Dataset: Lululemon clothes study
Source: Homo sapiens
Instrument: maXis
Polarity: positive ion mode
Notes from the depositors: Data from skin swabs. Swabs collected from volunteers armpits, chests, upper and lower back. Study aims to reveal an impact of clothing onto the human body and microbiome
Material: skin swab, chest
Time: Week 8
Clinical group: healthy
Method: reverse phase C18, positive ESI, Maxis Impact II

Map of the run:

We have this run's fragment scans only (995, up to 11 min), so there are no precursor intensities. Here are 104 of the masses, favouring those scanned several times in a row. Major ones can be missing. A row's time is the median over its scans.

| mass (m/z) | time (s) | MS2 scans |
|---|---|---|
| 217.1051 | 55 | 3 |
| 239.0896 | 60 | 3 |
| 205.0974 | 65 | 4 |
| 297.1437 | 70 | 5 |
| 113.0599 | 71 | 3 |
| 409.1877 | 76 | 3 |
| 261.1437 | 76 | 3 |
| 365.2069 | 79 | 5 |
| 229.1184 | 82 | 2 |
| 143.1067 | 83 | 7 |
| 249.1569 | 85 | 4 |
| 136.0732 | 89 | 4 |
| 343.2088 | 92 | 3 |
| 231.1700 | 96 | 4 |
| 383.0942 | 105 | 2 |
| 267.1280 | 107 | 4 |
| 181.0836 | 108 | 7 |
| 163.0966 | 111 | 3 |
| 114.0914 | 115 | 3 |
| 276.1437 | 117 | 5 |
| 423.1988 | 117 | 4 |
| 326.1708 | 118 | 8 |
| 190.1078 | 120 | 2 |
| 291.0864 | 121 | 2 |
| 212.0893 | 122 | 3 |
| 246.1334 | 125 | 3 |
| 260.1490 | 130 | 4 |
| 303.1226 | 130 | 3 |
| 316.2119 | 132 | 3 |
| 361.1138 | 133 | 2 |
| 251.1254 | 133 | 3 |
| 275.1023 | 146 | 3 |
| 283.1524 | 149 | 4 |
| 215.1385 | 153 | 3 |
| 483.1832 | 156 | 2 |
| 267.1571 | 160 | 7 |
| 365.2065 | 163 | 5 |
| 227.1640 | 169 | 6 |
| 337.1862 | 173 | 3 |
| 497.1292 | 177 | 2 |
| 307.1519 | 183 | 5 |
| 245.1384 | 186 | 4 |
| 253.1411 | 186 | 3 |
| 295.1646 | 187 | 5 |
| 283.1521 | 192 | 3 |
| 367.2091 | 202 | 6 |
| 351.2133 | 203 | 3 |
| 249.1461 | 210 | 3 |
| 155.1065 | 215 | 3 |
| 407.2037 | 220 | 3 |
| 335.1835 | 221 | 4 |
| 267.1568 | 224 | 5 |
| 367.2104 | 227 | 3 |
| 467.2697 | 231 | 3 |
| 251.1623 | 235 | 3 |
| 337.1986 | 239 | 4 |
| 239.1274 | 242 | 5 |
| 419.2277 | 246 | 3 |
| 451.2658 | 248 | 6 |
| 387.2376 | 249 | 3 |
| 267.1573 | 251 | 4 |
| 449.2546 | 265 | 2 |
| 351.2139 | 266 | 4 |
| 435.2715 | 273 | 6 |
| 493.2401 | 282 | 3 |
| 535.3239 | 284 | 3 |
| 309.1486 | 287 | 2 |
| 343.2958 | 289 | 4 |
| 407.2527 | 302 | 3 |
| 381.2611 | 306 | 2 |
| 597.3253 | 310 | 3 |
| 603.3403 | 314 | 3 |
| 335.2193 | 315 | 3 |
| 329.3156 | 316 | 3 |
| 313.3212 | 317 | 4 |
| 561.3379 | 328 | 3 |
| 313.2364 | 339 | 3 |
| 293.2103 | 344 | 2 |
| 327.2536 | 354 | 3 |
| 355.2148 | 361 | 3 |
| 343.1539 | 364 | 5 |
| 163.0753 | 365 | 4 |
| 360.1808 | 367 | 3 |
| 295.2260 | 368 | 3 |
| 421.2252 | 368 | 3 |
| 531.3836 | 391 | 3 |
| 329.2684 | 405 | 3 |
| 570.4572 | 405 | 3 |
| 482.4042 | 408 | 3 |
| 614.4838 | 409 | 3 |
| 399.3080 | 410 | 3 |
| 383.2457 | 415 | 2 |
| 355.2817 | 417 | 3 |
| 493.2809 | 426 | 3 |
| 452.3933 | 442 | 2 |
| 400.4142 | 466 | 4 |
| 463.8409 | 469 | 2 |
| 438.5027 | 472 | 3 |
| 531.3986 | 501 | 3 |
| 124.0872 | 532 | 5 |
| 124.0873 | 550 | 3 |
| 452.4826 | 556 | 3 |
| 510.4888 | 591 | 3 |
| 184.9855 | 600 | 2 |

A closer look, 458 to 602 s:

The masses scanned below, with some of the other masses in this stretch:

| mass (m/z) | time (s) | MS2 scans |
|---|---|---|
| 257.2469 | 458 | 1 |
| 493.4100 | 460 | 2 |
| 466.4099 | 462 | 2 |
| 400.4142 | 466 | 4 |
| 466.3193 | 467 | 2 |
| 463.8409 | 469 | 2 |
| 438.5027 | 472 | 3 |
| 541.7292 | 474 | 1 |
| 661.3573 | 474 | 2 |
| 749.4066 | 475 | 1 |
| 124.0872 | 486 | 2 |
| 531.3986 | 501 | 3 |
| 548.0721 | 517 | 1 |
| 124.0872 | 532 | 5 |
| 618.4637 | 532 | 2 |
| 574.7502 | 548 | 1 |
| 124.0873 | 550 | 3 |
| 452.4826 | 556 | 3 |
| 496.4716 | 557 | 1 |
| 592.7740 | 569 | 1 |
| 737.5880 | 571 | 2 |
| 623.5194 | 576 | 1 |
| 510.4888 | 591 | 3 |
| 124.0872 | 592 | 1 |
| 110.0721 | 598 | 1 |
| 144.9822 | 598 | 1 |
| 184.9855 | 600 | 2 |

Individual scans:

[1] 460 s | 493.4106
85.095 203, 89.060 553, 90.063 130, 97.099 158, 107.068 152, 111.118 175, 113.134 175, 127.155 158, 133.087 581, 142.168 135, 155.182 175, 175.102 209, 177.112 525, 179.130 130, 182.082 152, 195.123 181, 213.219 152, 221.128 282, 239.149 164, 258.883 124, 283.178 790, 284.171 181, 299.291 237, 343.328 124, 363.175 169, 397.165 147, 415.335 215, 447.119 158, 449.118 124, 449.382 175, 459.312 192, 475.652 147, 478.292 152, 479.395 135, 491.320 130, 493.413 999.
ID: Composition C27H57O7+; not identified further. A better scan would help confirm this.

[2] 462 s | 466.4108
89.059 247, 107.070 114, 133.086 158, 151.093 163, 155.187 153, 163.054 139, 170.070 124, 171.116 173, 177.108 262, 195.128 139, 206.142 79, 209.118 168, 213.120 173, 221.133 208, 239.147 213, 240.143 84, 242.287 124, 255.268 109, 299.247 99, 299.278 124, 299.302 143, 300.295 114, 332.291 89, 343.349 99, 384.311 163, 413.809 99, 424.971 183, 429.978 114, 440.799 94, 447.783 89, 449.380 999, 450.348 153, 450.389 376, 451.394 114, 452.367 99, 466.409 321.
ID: Tentative composition C25H56NO6+. Another ion of the same compound would help confirm this.

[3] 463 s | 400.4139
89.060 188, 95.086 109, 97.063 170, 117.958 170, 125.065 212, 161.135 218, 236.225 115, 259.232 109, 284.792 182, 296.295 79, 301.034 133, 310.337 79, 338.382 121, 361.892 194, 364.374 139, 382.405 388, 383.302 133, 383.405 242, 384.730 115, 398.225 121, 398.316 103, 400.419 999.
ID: Tentative composition C25H54NO2+. A better scan would help confirm this.

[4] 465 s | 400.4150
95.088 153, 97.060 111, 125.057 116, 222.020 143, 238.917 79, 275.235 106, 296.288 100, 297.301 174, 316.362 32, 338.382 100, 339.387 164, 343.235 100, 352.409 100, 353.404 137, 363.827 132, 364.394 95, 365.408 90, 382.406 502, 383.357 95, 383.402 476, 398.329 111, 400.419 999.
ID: Tentative composition C25H54NO2+. A better scan would help confirm this.

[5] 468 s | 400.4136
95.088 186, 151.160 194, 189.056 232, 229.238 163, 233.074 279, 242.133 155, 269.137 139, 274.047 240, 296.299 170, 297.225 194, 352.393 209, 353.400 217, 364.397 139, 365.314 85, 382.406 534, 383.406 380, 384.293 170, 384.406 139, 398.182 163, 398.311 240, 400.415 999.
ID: Tentative composition C25H54NO2+. A better scan would help confirm this.

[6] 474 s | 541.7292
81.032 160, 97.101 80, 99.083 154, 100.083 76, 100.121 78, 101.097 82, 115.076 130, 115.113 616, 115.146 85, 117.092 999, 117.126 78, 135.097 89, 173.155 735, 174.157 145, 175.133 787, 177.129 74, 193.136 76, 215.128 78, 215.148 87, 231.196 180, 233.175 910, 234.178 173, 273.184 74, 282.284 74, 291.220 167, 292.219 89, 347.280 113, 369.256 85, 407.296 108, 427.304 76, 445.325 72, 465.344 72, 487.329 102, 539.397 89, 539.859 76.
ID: By mass alone: 117.126 C7H17O+, 97.101 C7H13+.

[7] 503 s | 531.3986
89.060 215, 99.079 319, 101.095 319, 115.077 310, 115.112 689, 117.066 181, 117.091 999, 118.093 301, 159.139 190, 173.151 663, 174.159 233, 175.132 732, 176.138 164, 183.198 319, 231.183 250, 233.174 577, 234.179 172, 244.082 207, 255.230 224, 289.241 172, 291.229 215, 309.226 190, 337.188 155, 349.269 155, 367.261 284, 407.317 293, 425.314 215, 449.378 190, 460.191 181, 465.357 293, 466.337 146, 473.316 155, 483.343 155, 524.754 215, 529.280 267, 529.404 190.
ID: By mass alone: 174.159 C8H20N3O+, 89.060 C4H9O2+.

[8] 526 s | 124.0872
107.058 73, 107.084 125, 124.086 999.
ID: Composition C6H10N3+; not identified further. A better scan would help confirm this.

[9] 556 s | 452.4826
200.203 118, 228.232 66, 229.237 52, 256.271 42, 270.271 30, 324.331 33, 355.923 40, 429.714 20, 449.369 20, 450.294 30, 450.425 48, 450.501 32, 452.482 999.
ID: Candidate ion formulas, none certain: C30H62NO+ 0.26.

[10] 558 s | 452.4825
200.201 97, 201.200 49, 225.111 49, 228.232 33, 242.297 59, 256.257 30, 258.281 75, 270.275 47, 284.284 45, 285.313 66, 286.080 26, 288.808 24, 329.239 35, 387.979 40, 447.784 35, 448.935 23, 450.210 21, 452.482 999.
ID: Candidate ion formulas, none certain: C30H62NO+ 0.22.

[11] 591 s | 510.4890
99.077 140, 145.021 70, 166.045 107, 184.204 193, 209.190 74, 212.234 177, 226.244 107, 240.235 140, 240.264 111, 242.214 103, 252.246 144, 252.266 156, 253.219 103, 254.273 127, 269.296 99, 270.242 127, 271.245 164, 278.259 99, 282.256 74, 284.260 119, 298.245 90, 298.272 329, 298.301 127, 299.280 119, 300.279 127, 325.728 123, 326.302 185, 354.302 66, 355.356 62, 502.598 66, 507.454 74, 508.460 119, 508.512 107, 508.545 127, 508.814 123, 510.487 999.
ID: Candidate ion formulas, none certain: C32H64NO3+ 0.49.

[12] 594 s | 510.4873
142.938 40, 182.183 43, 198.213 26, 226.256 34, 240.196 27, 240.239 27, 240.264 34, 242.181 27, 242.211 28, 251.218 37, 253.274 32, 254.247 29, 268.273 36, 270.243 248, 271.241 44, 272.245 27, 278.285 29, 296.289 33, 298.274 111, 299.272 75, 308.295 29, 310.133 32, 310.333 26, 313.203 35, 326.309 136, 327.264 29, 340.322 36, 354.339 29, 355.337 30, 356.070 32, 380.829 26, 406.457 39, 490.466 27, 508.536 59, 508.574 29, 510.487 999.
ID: Tentative composition C32H64NO3+.
Peak assignments:
- 510.487: C32H64NO3+ (precursor)
- 354.339: C22H44NO2+
- 340.322: C21H42NO2+
- 326.309: C20H40NO2+
- 308.295: C20H38NO+
- 298.274: C18H36NO2+
- 278.285: C19H36N+
- 271.241: C20H31+
- 270.243: C16H32NO2+
- 254.247: C16H32NO+
- 242.211: C14H28NO2+
- 240.196: C14H26NO2+

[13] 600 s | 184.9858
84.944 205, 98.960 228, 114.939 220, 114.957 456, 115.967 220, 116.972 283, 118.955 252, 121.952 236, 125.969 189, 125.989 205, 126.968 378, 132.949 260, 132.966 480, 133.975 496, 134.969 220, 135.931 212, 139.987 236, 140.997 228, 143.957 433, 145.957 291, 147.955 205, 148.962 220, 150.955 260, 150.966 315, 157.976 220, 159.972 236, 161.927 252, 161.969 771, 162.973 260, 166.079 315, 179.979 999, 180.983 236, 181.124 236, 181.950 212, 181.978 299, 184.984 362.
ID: Reads as inorganic or metal-containing ion. A better scan would help confirm this.

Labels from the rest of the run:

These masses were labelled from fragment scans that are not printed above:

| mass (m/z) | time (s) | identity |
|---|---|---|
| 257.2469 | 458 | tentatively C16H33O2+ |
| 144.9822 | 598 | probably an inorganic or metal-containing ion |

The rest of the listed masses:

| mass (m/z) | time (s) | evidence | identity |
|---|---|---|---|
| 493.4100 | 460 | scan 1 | probably C27H57O7+ |
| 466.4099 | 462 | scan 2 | tentatively C25H56NO6+ |
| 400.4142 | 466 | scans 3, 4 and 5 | tentatively C25H54NO2+ |
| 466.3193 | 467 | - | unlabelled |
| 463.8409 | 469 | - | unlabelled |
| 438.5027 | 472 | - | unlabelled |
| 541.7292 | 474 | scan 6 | unlabelled |
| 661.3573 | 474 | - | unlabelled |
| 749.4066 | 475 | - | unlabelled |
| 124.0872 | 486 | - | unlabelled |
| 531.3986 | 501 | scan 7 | unlabelled |
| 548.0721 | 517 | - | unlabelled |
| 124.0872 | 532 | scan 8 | probably C6H10N3+ |
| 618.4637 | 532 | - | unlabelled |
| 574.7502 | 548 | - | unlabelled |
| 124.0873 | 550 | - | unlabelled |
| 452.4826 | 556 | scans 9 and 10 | unlabelled |
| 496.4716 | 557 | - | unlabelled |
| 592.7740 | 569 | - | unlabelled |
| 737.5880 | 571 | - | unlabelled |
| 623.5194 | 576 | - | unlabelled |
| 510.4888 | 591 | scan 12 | tentatively C32H64NO3+ |
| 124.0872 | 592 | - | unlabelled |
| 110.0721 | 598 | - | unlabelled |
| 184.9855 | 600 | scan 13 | probably an inorganic or metal-containing ion |